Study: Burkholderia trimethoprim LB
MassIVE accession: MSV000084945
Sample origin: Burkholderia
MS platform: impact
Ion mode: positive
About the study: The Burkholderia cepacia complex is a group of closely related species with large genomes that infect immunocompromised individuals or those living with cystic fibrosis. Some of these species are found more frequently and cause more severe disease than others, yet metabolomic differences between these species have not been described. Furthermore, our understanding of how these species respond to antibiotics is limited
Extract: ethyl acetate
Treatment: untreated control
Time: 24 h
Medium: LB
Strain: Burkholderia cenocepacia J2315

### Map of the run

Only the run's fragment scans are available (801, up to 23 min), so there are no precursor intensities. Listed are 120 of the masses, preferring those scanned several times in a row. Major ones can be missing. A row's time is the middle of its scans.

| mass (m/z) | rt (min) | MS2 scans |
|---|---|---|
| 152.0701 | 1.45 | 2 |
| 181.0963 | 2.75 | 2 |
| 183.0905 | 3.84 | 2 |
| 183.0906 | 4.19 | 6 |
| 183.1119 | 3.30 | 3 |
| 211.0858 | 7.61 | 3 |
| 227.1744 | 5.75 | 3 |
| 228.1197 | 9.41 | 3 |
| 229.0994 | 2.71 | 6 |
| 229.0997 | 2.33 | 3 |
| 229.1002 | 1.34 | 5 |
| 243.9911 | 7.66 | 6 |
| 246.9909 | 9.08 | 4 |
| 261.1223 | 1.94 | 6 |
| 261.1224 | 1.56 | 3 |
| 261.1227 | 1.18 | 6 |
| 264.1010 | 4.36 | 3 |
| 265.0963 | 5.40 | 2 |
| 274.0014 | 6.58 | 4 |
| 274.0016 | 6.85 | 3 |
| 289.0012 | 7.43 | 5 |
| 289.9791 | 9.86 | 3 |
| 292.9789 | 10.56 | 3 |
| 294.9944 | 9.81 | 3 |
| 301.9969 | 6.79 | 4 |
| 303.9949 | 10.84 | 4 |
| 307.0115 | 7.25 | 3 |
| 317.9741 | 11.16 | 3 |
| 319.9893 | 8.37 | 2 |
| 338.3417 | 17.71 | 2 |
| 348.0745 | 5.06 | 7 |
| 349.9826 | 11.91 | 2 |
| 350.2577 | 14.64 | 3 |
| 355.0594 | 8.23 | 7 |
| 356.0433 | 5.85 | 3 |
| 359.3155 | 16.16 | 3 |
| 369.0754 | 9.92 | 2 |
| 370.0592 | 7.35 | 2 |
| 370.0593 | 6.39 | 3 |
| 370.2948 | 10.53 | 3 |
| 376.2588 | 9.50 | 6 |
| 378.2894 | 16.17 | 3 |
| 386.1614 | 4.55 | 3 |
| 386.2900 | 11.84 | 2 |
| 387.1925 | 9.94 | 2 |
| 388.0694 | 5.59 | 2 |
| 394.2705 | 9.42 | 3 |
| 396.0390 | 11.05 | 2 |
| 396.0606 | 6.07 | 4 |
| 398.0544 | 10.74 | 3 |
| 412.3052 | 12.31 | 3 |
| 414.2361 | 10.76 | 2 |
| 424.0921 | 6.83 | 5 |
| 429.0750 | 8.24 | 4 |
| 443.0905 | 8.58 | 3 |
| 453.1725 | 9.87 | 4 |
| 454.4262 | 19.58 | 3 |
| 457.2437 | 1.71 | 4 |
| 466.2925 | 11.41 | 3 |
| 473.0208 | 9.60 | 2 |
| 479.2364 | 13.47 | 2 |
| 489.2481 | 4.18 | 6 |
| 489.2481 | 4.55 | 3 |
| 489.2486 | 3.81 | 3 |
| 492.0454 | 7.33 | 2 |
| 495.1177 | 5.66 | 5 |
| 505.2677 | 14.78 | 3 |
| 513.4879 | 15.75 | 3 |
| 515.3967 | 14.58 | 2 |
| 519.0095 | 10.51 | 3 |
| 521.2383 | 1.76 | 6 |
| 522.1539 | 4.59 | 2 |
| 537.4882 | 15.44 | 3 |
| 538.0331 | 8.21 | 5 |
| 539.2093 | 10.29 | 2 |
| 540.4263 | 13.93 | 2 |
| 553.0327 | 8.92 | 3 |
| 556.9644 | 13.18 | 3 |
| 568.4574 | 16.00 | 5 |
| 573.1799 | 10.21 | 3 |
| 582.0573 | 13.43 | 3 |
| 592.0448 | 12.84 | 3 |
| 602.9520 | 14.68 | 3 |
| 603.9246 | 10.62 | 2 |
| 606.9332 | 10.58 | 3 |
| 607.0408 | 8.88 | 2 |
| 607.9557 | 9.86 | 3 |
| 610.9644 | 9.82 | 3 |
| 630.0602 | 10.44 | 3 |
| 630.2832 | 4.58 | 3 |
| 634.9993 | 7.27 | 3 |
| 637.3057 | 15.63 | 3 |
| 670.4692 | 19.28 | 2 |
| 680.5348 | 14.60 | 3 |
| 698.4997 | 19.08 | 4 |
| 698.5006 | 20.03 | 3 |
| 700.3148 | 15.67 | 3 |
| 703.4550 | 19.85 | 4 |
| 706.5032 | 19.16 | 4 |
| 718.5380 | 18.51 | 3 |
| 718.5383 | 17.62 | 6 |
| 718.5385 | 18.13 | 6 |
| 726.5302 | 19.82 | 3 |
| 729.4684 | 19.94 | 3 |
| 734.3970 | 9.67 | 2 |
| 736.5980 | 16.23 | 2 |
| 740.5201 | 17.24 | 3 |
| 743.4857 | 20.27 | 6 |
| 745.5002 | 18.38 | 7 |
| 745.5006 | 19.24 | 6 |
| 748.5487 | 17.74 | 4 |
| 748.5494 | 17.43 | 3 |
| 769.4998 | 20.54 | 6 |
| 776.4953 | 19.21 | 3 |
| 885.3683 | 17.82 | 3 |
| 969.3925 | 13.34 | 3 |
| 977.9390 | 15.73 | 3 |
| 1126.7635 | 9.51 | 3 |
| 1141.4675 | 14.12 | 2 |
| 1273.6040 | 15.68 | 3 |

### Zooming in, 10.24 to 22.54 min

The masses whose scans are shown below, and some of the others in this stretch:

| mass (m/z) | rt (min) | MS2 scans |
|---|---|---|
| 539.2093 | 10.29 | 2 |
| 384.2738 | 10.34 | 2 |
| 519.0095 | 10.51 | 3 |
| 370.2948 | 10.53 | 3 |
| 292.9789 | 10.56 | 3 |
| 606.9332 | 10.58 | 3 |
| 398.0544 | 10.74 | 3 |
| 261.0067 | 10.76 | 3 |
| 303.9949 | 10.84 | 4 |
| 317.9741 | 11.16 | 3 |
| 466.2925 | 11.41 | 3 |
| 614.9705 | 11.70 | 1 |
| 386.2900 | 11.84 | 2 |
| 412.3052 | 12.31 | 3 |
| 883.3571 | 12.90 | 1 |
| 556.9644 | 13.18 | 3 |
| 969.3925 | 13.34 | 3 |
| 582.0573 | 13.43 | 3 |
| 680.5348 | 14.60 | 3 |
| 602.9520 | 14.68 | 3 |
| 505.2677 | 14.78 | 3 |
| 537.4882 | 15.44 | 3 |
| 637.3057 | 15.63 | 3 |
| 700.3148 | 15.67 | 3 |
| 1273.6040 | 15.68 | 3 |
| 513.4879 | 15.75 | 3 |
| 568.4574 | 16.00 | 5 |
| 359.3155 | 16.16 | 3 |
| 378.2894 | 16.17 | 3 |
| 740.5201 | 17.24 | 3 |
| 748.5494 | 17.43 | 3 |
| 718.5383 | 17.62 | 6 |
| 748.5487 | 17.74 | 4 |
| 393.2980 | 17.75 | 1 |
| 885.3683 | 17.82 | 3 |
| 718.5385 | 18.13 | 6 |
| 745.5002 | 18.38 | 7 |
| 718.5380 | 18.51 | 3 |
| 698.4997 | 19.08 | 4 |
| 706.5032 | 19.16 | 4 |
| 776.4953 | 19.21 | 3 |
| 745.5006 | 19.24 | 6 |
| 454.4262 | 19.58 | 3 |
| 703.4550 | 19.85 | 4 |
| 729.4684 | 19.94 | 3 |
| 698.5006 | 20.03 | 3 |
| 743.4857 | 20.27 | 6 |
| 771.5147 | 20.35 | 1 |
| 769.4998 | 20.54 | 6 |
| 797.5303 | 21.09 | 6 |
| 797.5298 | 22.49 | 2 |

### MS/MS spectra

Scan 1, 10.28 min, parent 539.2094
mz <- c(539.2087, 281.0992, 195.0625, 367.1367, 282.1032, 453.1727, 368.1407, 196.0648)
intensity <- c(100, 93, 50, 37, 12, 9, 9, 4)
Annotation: The ion is C24H36NaO12+.

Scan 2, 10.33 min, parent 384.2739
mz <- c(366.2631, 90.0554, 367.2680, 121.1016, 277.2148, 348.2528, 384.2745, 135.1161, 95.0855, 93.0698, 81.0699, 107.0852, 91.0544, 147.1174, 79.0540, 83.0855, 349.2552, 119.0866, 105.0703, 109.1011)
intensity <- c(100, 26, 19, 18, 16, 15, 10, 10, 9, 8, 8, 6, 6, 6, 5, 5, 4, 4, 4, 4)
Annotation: Peaks explained: 366.2631 C21H36NO4+, 348.2528 C21H34NO3+, 277.2148 C18H29O2+, 135.1161 C10H15+, 121.1016 C9H13+, 90.0554 C3H8NO2+. Ion C21H38NO5+, likely [M+H]+ of C21H37NO5; structure open.

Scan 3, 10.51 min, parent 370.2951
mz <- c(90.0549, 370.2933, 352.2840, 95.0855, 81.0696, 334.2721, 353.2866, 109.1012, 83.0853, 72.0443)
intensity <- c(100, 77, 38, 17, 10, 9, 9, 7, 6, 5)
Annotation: The ion is C21H40NO4+.

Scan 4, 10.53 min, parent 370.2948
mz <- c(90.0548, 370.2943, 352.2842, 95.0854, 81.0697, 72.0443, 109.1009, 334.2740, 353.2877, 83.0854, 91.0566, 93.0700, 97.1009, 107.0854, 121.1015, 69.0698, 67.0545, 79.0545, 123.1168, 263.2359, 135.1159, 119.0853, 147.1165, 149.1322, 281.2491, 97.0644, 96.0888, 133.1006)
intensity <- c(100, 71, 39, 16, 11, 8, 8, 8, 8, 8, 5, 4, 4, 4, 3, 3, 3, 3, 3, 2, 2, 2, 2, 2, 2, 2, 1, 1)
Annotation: Assigned product ions: 352.2842 C21H38NO3+, 90.0548 C3H8NO2+. The ion is C21H40NO4+.

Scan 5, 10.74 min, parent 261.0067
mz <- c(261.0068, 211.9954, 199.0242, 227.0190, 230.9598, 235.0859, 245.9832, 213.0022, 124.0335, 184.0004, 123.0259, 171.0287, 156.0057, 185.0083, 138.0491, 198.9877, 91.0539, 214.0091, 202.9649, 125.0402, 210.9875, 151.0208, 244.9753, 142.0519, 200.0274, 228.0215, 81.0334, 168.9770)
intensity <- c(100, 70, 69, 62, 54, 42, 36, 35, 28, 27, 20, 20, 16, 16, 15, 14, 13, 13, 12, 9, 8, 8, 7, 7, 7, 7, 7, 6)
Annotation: Ion C10H13O2S3+, likely [M+H]+ of C10H12O2S3; structure open. Likely class: Organooxygen compounds.

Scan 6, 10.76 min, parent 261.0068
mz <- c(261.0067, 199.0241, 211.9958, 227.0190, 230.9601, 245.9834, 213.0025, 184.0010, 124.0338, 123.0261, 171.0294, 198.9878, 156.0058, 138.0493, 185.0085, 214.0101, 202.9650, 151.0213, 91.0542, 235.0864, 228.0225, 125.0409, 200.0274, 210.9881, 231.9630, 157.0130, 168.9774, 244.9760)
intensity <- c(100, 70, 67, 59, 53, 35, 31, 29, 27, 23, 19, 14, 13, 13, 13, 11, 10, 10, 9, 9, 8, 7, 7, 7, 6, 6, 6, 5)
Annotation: Fragment formulas: 230.9601 C8H7O2S3+, 227.0190 C10H11O2S2+, 213.0025 C9H9O2S2+, 199.0241 C9H11OS2+. The ion is C10H13O2S3+. Likely class: Organooxygen compounds.

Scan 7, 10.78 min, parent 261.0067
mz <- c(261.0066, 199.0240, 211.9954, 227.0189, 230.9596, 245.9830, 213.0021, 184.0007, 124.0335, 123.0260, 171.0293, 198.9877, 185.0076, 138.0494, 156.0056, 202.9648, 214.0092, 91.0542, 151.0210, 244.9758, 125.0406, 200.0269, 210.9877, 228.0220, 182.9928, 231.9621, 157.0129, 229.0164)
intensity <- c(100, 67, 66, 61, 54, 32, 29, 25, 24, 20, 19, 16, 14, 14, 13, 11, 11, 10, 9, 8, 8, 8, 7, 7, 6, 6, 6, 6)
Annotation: Fragments: 227.0189 C10H11O2S2+, 199.0240 C9H11OS2+. The ion is C10H13O2S3+. Likely class: Organooxygen compounds.

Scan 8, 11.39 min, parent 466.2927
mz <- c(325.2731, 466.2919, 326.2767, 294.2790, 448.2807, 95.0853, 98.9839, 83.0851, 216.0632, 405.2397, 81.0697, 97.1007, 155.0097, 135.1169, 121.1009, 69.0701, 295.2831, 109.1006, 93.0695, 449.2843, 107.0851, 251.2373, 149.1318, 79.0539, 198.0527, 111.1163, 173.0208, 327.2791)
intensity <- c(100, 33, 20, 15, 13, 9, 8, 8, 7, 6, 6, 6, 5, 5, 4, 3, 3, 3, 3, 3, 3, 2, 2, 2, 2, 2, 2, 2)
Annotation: Peaks explained: 448.2807 C22H43NO6P+, 325.2731 C20H37O3+, 294.2790 C19H36NO+, 95.0853 C7H11+. lysophosphatidylethanolamine; LPE 17:1; C22H44NO7P; [M+H]+.

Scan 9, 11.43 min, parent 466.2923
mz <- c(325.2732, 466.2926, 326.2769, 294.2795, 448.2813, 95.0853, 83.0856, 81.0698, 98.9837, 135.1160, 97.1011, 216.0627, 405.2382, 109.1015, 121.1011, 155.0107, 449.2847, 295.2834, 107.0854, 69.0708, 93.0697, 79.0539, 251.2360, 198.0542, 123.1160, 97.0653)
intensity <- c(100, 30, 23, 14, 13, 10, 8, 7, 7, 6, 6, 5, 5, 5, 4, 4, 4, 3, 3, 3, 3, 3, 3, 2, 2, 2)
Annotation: Peaks explained: 448.2813 C22H43NO6P+, 325.2732 C20H37O3+, 294.2795 C19H36NO+, 95.0853 C7H11+, 83.0856 C6H11+, 81.0698 C6H9+. Fragments are those of a lysophosphatidylethanolamine. Mass fits LPE 17:1, C22H44NO7P, as [M+H]+.

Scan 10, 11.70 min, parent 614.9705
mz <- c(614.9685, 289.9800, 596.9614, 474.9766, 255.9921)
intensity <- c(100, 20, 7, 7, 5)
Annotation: Likely inorganic or metal-containing ion.

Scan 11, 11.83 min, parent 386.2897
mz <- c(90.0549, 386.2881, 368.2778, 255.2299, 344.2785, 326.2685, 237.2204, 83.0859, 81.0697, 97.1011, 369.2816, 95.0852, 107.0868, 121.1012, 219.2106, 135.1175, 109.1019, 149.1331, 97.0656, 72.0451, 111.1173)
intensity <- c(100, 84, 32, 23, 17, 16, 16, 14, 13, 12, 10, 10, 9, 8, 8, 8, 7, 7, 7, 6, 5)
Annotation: Fragment formulas: 368.2778 C21H38NO4+, 344.2785 C19H38NO4+, 326.2685 C19H36NO3+, 255.2299 C16H31O2+, 237.2204 C16H29O+, 90.0549 C3H8NO2+. Ion C21H40NO5+, likely [M+H]+ of C21H39NO5; structure open.

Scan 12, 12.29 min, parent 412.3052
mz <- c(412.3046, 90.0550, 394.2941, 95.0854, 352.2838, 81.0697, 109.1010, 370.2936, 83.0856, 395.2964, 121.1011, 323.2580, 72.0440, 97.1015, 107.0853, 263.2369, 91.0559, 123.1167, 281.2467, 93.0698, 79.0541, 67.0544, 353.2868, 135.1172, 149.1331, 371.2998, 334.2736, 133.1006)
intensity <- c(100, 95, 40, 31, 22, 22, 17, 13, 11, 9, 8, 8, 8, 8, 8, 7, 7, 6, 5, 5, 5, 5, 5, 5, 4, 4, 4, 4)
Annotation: Fragment formulas: 394.2941 C23H40NO4+, 352.2838 C21H38NO3+, 109.1010 C8H13+, 95.0854 C7H11+, 90.0550 C3H8NO2+, 81.0697 C6H9+. The ion is C23H42NO5+. Likely class: Carboxylic acids and derivatives.

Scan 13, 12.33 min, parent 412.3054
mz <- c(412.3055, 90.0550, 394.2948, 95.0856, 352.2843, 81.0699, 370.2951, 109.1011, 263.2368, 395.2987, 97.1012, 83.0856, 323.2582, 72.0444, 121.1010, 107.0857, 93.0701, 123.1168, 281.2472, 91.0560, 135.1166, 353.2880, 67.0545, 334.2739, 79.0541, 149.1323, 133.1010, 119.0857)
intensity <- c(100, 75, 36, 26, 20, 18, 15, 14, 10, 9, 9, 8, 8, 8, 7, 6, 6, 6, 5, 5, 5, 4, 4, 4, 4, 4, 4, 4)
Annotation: Assigned product ions: 394.2948 C23H40NO4+, 352.2843 C21H38NO3+, 95.0856 C7H11+, 90.0550 C3H8NO2+. The ion is C23H42NO5+. Likely class: Carboxylic acids and derivatives.

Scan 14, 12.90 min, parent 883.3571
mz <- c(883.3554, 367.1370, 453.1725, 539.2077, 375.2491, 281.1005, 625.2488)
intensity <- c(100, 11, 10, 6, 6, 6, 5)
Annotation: Best ion formula, uncertain: C40H60NaO20+. Likely class: Carboxylic acids and derivatives.

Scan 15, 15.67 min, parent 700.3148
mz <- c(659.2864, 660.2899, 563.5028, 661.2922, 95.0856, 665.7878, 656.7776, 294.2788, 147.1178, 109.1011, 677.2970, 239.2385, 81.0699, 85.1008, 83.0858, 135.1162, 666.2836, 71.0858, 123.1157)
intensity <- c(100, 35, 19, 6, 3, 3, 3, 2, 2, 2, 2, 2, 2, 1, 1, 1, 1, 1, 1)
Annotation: Formula candidates: C33H50NO15+ 0.12. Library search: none.

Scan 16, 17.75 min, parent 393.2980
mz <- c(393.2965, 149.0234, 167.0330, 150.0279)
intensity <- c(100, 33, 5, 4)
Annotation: Ion C22H42NaO4+, likely [M+Na]+ of C22H42O4; structure open.

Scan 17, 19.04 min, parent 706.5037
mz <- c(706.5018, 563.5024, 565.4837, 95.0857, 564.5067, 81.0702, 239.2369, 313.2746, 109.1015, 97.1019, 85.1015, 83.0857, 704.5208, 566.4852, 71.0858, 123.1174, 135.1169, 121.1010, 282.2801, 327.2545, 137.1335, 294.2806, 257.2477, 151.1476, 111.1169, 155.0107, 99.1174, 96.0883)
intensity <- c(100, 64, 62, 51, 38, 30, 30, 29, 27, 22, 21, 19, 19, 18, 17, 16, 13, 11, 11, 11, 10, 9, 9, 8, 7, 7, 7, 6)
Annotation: Neutral losses: C2H8NO4P to 565.4837. Assigned ions: 565.4837 C35H65O5+, 563.5024 C36H67O4+, 95.0857 C7H11+, 81.0702 C6H9+. Tentatively the lipid PE 32:1;O (C37H72NO9P, [M+H]+).

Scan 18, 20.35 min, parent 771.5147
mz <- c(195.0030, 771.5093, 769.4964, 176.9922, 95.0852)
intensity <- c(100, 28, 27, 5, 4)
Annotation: Assigned ions: 195.0030 C3H9NaO6P+, 176.9922 C3H7NaO5P+. Ion C40H77NaO10P+, likely [M+Na]+ of C40H77O10P; structure open. Likely class: Glycerophospholipids.

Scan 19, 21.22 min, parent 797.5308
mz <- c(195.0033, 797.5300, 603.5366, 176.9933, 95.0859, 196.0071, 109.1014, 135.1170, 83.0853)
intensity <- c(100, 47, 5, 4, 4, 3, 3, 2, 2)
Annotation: Best ion formula, uncertain: C42H79NaO10P+.

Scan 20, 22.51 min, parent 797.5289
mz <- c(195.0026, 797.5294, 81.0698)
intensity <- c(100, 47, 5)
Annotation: Best ion formula, uncertain: C42H79NaO10P+.

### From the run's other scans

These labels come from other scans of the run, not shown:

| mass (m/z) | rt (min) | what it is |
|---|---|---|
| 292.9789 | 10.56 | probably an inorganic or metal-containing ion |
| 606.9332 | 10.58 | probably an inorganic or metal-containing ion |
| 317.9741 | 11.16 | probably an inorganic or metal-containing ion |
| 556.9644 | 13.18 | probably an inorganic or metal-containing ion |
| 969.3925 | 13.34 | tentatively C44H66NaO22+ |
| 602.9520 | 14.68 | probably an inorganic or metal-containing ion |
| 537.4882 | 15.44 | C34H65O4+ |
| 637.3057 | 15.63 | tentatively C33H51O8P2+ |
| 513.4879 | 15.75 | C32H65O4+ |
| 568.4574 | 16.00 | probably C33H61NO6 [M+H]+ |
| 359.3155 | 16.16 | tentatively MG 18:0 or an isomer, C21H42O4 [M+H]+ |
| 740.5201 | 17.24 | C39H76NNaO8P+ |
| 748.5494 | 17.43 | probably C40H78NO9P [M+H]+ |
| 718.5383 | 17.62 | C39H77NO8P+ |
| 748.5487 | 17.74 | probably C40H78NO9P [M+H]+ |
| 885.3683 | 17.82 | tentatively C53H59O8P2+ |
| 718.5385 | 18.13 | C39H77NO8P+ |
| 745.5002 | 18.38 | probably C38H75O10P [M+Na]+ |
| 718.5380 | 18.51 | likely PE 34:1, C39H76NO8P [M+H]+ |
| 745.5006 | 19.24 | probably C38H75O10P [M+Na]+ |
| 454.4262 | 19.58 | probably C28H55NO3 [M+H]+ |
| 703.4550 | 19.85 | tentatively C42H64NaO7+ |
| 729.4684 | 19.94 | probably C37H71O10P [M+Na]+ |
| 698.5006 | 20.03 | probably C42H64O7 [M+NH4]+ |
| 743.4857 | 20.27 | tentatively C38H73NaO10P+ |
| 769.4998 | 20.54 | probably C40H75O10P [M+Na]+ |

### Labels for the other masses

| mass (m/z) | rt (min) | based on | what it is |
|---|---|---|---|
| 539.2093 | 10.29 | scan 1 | C24H36NaO12+ |
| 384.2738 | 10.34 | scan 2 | probably C21H37NO5 [M+H]+ |
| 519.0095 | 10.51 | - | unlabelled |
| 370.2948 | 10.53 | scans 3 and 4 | C21H40NO4+ |
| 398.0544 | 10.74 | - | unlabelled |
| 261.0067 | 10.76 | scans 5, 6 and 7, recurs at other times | probably C10H12O2S3 [M+H]+ (perhaps background, or a peak's tail) |
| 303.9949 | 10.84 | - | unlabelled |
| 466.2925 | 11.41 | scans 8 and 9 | LPE 17:1, C22H44NO7P [M+H]+ |
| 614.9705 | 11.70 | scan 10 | probably an inorganic or metal-containing ion |
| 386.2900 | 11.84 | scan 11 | probably C21H39NO5 [M+H]+ |
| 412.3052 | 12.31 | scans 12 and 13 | C23H42NO5+ |
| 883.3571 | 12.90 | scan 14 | tentatively C40H60NaO20+ |
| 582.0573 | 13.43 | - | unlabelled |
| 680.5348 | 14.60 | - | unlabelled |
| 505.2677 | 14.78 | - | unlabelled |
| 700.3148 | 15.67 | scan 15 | unlabelled |
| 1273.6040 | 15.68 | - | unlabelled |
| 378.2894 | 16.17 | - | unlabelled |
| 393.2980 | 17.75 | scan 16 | probably C22H42O4 [M+Na]+ |
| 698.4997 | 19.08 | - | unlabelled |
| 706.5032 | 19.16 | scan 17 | tentatively PE 32:1;O, C37H72NO9P [M+H]+ |
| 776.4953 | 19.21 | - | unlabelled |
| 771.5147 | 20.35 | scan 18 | probably C40H77O10P [M+Na]+ |
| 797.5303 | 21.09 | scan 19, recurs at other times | tentatively C42H79NaO10P+ (perhaps background, or a peak's tail) |
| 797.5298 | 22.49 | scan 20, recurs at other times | tentatively C42H79NaO10P+ (perhaps background, or a peak's tail) |